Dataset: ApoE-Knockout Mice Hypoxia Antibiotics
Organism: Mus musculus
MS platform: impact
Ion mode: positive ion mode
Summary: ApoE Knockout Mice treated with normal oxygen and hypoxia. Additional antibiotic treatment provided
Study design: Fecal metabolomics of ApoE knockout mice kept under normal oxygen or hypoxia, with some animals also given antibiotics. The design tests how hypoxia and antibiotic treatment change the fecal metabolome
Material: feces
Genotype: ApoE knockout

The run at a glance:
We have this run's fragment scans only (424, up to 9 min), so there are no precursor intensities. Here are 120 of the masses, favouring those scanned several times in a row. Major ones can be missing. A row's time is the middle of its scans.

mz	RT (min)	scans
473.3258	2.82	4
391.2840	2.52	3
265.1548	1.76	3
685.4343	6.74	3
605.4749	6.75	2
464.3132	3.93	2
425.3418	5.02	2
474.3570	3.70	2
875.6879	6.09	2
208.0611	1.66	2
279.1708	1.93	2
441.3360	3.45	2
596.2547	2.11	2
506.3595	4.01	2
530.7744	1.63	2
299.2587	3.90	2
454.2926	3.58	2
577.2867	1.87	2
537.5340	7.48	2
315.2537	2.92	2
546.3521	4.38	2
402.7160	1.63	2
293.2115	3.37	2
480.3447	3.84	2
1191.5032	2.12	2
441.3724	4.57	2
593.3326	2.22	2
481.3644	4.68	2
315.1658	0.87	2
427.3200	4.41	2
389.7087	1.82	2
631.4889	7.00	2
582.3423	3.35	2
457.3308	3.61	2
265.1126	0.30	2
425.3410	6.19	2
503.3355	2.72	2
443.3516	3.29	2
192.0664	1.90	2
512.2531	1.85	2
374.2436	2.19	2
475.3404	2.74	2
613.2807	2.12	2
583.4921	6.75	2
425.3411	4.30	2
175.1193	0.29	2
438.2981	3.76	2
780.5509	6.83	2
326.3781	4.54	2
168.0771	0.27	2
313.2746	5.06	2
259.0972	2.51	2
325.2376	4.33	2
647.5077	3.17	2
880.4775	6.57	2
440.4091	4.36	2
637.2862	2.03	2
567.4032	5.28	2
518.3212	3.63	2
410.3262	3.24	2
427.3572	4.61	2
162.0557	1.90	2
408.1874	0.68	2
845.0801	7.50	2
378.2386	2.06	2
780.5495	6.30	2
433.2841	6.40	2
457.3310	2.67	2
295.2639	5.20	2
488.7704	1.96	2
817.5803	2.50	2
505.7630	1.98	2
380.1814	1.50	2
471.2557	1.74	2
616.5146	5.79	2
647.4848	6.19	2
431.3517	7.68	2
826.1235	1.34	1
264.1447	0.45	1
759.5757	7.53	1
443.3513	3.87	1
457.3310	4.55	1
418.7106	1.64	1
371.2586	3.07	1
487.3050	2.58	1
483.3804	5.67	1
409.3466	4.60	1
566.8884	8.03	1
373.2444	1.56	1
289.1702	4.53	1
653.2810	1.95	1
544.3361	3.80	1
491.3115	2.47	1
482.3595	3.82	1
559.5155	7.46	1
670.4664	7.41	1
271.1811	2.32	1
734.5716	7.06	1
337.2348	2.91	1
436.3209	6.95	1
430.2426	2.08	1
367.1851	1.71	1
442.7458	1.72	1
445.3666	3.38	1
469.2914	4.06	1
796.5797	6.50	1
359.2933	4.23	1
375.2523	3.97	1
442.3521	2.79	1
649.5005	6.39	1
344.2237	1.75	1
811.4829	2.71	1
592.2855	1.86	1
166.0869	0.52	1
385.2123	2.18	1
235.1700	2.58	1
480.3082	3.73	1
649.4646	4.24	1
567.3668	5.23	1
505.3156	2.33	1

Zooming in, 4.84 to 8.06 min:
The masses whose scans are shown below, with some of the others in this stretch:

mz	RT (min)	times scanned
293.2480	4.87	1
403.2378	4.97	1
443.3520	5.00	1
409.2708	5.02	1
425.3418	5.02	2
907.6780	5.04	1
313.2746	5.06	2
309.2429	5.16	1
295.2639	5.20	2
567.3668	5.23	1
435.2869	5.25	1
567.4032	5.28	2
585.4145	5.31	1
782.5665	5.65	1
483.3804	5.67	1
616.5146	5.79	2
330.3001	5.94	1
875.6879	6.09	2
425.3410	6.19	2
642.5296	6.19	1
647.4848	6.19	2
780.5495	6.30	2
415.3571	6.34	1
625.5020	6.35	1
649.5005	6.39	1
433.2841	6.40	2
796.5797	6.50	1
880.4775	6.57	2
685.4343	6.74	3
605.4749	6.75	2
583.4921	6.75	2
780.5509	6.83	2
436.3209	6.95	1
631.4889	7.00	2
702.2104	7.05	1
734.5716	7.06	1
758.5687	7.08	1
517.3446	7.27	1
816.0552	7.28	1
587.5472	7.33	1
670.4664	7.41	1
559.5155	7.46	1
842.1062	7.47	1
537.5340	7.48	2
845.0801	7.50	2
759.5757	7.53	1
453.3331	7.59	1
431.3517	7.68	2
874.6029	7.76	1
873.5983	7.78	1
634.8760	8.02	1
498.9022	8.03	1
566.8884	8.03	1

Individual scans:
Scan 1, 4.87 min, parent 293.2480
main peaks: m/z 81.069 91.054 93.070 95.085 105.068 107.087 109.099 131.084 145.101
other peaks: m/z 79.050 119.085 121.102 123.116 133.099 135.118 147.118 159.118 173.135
Likely formula C19H32O2 ([M+H]+, ion C19H33O2+).
Annotated peaks:
- m/z 159.118 C12H15+
- m/z 147.118 C11H15+
- m/z 145.101 C11H13+
- m/z 135.118 C10H15+
- m/z 123.116 C9H15+
- m/z 121.102 C9H13+
- m/z 119.085 C9H11+
- m/z 107.087 C8H11+
- m/z 95.085 C7H11+
- m/z 93.070 C7H9+
- m/z 91.054 C7H7+
- m/z 81.069 C6H9+

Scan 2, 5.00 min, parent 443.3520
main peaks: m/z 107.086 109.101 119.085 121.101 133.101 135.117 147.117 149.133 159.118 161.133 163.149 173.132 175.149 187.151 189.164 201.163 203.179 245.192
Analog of Soyaspongenol C (CC1(C)C=CC2(C)CCC3(C)C(=CCC4C5(C)CCC(O)C(C)(CO)C5CCC43C)C2C1); mass difference +1.9793, +O -CH2. So [M+H]+ of C29H46O3. The scaffold is a hypothesis.
Annotated peaks:
- m/z 203.179 C15H23+
- m/z 201.163 C15H21+
- m/z 189.164 C14H21+
- m/z 175.149 C13H19+
- m/z 173.132 C13H17+
- m/z 163.149 C12H19+
- m/z 161.133 C12H17+
- m/z 159.118 C12H15+
- m/z 149.133 C11H17+
- m/z 147.117 C11H15+
- m/z 135.117 C10H15+
- m/z 133.101 C10H13+
- m/z 121.101 C9H13+
- m/z 119.085 C9H11+
- m/z 109.101 C8H13+
- m/z 107.086 C8H11+

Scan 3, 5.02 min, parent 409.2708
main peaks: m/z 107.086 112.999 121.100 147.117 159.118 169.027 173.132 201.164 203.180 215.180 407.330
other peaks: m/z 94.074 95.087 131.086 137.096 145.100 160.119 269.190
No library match. No confident formula. Low-mass fragments fit 173.132 C13H17+, 159.118 C12H15+, 147.117 C11H15+, 131.086 C10H11+, 107.086 C8H11+.

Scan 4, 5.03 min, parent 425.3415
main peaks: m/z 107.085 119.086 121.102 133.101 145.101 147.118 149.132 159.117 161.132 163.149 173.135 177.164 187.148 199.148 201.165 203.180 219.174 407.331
Comes out with scan 2, and the two masses fit one molecule, C29H46O3, as [M+H]+ there and [M+H-H2O]+ here. The ion is then C29H45O2+.
Annotated peaks:
- m/z 407.331 C29H43O+ (H2O lost)
- m/z 219.174 C15H23O+
- m/z 203.180 C15H23+
- m/z 199.148 C15H19+
- m/z 187.148 C14H19+
- m/z 177.164 C13H21+
- m/z 163.149 C12H19+
- m/z 161.132 C12H17+
- m/z 159.117 C12H15+
- m/z 149.132 C11H17+
- m/z 147.118 C11H15+
- m/z 145.101 C11H13+
- m/z 133.101 C10H13+
- m/z 121.102 C9H13+
- m/z 119.086 C9H11+
- m/z 107.085 C8H11+

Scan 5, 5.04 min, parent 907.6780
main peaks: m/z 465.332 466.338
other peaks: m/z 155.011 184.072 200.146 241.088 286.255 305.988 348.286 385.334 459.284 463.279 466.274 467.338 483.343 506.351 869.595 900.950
Elutes with scan 2, and the two masses fit one molecule, C29H46O3, as [M+H]+ there and [2M+Na]+ here. The ion is then C58H92NaO6+.
Annotated peaks:
- m/z 483.343 C29H48NaO4+
- m/z 465.332 C29H46NaO3+
- m/z 463.279 C28H40NaO4+
- m/z 459.284 C29H40NaO3+
- m/z 385.334 C23H45O4+

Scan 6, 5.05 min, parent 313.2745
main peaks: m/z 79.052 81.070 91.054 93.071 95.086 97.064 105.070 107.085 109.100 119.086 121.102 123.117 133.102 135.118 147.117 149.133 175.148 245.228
Likely formula C19H36O3 ([M+H]+, ion C19H37O3+).
Annotated peaks:
- m/z 149.133 C11H17+
- m/z 147.117 C11H15+
- m/z 135.118 C10H15+
- m/z 133.102 C10H13+
- m/z 123.117 C9H15+
- m/z 121.102 C9H13+
- m/z 119.086 C9H11+
- m/z 109.100 C8H13+
- m/z 107.085 C8H11+
- m/z 105.070 C8H9+
- m/z 97.064 C6H9O+
- m/z 95.086 C7H11+
- m/z 93.071 C7H9+
- m/z 91.054 C7H7+
- m/z 81.070 C6H9+

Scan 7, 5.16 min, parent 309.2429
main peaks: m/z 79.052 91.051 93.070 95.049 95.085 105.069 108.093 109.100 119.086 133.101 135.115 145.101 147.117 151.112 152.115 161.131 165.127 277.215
Likely formula C19H32O3 ([M+H]+, ion C19H33O3+). Likely class: Fatty Acyls.
Annotated peaks:
- m/z 277.215 C18H29O2+ (CH4O lost)
- m/z 165.127 C11H17O+
- m/z 161.131 C12H17+
- m/z 151.112 C10H15O+
- m/z 147.117 C11H15+
- m/z 145.101 C11H13+
- m/z 133.101 C10H13+
- m/z 119.086 C9H11+
- m/z 109.100 C8H13+
- m/z 105.069 C8H9+
- m/z 95.085 C7H11+
- m/z 95.049 C6H7O+
- m/z 93.070 C7H9+

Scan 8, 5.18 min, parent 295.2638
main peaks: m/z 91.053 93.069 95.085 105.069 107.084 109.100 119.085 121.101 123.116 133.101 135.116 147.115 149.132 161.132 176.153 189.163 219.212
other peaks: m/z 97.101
Likely formula C19H34O2 ([M+H]+, ion C19H35O2+). Likely class: Fatty Acyls.
Annotated peaks:
- m/z 219.212 C16H27+ (C3H8O2 lost)
- m/z 161.132 C12H17+
- m/z 149.132 C11H17+
- m/z 135.116 C10H15+
- m/z 133.101 C10H13+
- m/z 121.101 C9H13+
- m/z 119.085 C9H11+
- m/z 109.100 C8H13+
- m/z 105.069 C8H9+
- m/z 97.101 C7H13+
- m/z 95.085 C7H11+
- m/z 93.069 C7H9+
- m/z 91.053 C7H7+

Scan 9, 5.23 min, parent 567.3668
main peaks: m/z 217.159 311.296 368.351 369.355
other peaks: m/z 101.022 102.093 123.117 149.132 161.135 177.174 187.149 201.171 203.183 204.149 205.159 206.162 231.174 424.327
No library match. No confident formula. Low-mass fragments fit 149.132 C11H17+, 123.117 C9H15+.

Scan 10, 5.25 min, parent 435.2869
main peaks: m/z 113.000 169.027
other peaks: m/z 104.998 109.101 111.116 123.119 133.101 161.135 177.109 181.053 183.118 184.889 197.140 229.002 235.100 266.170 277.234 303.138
Tentative composition C22H44O6P+.
Annotated peaks:
- m/z 183.118 C14H15+
- m/z 169.027 C4H10O5P+
- m/z 133.101 C10H13+
- m/z 113.000 CH6O4P+
- m/z 111.116 C8H15+
- m/z 109.101 C8H13+
Candidates, with the chance of each:
- CCCCCCCCCCCCCCCCCC(=O)OCC(O)COP(=O)(O)OC as [M+H-H2O]+: 0.30
- (4-octadecanoyloxy-3-oxobutyl)phosphonic acid, CCCCCCCCCCCCCCCCCC(=O)OCC(=O)CCP(=O)(O)O as [M+H]+: 0.04
- other: 0.66

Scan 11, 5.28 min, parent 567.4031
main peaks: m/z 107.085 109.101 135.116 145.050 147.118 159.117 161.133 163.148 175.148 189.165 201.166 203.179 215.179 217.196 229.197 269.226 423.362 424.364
Ion formula C36H55O5+; adduct and structure open. Likely class: Prenol lipids.
Annotated peaks:
- m/z 423.362 C30H47O+
- m/z 269.226 C20H29+
- m/z 217.196 C16H25+
- m/z 215.179 C16H23+
- m/z 203.179 C15H23+
- m/z 189.165 C14H21+
- m/z 175.148 C13H19+
- m/z 163.148 C12H19+
- m/z 161.133 C12H17+
- m/z 159.117 C12H15+
- m/z 147.118 C11H15+
- m/z 145.050 C6H9O4+
- m/z 135.116 C10H15+
- m/z 109.101 C8H13+
- m/z 107.085 C8H11+

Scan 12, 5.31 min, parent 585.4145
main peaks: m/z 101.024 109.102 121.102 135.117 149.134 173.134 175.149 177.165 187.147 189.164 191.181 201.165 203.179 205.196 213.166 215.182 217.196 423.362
Tentative composition C36H57O6+.
Annotated peaks:
- m/z 423.362 C30H47O+
- m/z 217.196 C16H25+
- m/z 205.196 C15H25+
- m/z 203.179 C15H23+
- m/z 201.165 C15H21+
- m/z 191.181 C14H23+
- m/z 189.164 C14H21+
- m/z 187.147 C14H19+
- m/z 177.165 C13H21+
- m/z 175.149 C13H19+
- m/z 173.134 C13H17+
- m/z 135.117 C10H15+
- m/z 121.102 C9H13+
- m/z 109.102 C8H13+
- m/z 101.024 C4H5O3+

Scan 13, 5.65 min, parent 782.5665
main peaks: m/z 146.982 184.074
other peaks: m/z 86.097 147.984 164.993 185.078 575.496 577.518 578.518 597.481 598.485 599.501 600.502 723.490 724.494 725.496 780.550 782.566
Ion formula C42H82NNaO8P+; adduct and structure open. Likely class: Glycerophospholipids.
Annotated peaks:
- m/z 782.566 precursor
- m/z 724.494 C38H72NNaO8P+ (C4H10 lost)
- m/z 723.490 C39H73NaO8P+ (C3H9N lost)
- m/z 164.993 C2H7NaO5P+
- m/z 146.982 C2H5NaO4P+

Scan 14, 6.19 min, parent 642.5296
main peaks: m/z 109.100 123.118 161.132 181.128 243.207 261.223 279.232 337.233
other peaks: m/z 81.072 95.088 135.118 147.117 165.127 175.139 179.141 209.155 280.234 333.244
Tentative composition C37H72NO7+.
Annotated peaks:
- m/z 333.244 C21H33O3+
- m/z 279.232 C18H31O2+
- m/z 261.223 C18H29O+
- m/z 165.127 C11H17O+
- m/z 161.132 C12H17+
- m/z 147.117 C11H15+
- m/z 135.118 C10H15+
- m/z 123.118 C9H15+
- m/z 109.100 C8H13+
Candidates for C37H68O7 [M+NH4]+, with the chance of each:
- Squamoxinone, CCCCCCCCCCCCC(O)C1CCC(C(O)CCCCCC(O)CCCCCCC2CC(CC(C)=O)C(=O)O2)O1: 0.08
- Rollinecin a, CCCCCCCCCCCCC(O)C1CCC(C(O)CCC(O)CCCCCCCCCC(O)CC2=CC(C)OC2=O)O1: 0.07
- Annomontacin, CCCCCCCCCCCCC(O)C1CCC(C(O)CCCCCCC(O)CCCCCC(O)CC2=CC(C)OC2=O)O1: 0.05
- annoglacin B, CCCCCCCCCCCCC(O)C1CCC(C(O)CCCCC(O)CCCCCCCC(O)CC2=CC(C)OC2=O)O1: 0.05
- xylomaticin, CCCCCCCCCCCCCCC(O)C1CCC(C(O)CCCCC(O)CCCCCC(O)CC2=CC(C)OC2=O)O1: 0.04
- other: 0.71

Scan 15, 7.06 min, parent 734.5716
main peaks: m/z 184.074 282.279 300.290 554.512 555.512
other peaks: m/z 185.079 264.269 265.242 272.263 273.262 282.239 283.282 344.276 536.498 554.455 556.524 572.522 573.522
Lipid: PC 32:0 (C40H80NO8P, [M+H]+).
Annotated peaks:
- m/z 573.522 C38H69O3+
- m/z 572.522 C34H70NO5+
- m/z 555.512 C38H67O2+
- m/z 554.512 C34H68NO4+
- m/z 554.455 C29H65NO6P+
- m/z 300.290 C18H38NO2+
- m/z 282.279 C18H36NO+
- m/z 264.269 C18H34N+
- m/z 184.074 C5H15NO4P+

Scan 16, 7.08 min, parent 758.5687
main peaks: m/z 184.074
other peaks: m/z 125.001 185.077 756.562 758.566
phosphatidylcholine; PC 34:2; C42H80NO8P; [M+H]+. Sum composition; the individual chains are not resolved.
Annotated peaks:
- m/z 758.566 precursor
- m/z 184.074 C5H15NO4P+
- m/z 125.001 C2H6O4P+

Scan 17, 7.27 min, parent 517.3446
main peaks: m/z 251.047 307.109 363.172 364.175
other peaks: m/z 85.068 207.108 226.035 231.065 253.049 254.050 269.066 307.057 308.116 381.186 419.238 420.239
Likely formula C31H49O4P ([M+H]+, ion C31H50O4P+). Likely class: Organic phosphoric acids and derivatives.
Annotated peaks:
- m/z 363.172 C20H28O4P+
- m/z 308.116 C16H21O4P+•
- m/z 307.109 C16H20O4P+
- m/z 251.047 C12H12O4P+
Candidates for C31H49O4P [M+H]+, with the chance of each:
- CC(C)OP(=O)(Oc1ccc(C(C)(C)C)cc1C(C)(C)C)Oc1ccc(C(C)(C)C)cc1C(C)(C)C (in silico): 0.14
- CCCOP(=O)(Oc1ccc(C(C)(C)C)cc1C(C)(C)C)Oc1ccc(C(C)(C)C)cc1C(C)(C)C (in silico): 0.06
- other: 0.80

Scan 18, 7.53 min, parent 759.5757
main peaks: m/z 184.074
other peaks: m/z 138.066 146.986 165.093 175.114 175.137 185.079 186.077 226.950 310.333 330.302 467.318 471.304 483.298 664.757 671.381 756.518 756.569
Likely the lipid PC 34:2 (C42H80NO8P, [M+H]+). The selected precursor is its M+1 isotope peak.

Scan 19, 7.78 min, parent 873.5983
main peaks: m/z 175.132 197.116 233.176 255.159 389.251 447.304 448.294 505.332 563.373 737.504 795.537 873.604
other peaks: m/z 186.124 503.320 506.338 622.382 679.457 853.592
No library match. No confident formula. Mass differences fit HF to 853.592.

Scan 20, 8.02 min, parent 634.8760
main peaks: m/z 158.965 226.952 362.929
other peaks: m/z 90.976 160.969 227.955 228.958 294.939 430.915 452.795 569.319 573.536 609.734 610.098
Likely salt cluster ion.

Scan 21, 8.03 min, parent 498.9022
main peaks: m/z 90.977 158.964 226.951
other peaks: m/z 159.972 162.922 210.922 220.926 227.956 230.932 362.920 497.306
Likely salt cluster ion.

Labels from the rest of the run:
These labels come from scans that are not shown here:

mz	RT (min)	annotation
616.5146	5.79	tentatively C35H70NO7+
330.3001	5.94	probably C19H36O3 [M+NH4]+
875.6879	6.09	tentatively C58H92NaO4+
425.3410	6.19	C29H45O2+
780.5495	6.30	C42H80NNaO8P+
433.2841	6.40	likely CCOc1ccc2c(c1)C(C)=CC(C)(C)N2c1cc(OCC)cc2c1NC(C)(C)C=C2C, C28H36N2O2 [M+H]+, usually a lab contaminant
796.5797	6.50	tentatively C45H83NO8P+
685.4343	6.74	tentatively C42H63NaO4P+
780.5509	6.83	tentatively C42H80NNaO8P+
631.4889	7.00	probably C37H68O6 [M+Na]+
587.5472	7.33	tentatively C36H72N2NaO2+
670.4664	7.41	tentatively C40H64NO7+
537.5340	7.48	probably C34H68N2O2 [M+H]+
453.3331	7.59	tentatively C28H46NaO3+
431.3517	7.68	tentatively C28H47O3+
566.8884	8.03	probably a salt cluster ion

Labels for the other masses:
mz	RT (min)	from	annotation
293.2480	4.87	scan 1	probably C19H32O2 [M+H]+
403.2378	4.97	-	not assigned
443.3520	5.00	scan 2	probably C29H46O3 [M+H]+
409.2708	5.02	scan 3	not assigned
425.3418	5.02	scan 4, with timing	probably [M+H-H2O]+ of the molecule that gives 443.3520 (C29H46O3)
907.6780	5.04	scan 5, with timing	probably [2M+Na]+ of the molecule that gives 443.3520 (C29H46O3)
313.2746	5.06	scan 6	probably C19H36O3 [M+H]+
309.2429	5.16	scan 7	probably C19H32O3 [M+H]+
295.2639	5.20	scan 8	probably C19H34O2 [M+H]+
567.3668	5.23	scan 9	not assigned
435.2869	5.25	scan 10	tentatively C22H44O6P+
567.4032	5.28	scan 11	C36H55O5+
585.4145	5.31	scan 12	tentatively C36H57O6+
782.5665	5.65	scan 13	C42H82NNaO8P+
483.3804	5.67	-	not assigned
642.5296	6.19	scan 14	tentatively C37H72NO7+
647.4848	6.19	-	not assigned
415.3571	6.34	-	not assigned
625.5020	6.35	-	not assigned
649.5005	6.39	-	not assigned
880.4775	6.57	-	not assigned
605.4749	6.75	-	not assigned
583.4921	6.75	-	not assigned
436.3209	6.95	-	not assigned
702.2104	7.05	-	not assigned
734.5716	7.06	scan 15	PC 32:0, C40H80NO8P [M+H]+
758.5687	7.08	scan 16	PC 34:2, C42H80NO8P [M+H]+
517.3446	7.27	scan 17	probably C31H49O4P [M+H]+
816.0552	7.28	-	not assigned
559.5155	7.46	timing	probably [M+Na]+ of the molecule that gives 537.5340 (C34H68N2O2)
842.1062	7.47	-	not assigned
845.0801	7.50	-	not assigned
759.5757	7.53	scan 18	perhaps an isotope peak of C42H81NO8P+
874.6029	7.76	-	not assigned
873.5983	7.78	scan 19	not assigned
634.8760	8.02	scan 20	probably a salt cluster ion
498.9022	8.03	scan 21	probably a salt cluster ion

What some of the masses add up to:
- At 5.00 min, 3 masses probably come from one molecule, C29H46O3: 443.3520 [M+H]+, 425.3418 [M+H-H2O]+ and 907.6780 [2M+Na]+.
- At 7.48 min, 2 masses probably come from one molecule, C34H68N2O2: 537.5340 [M+H]+ and 559.5155 [M+Na]+.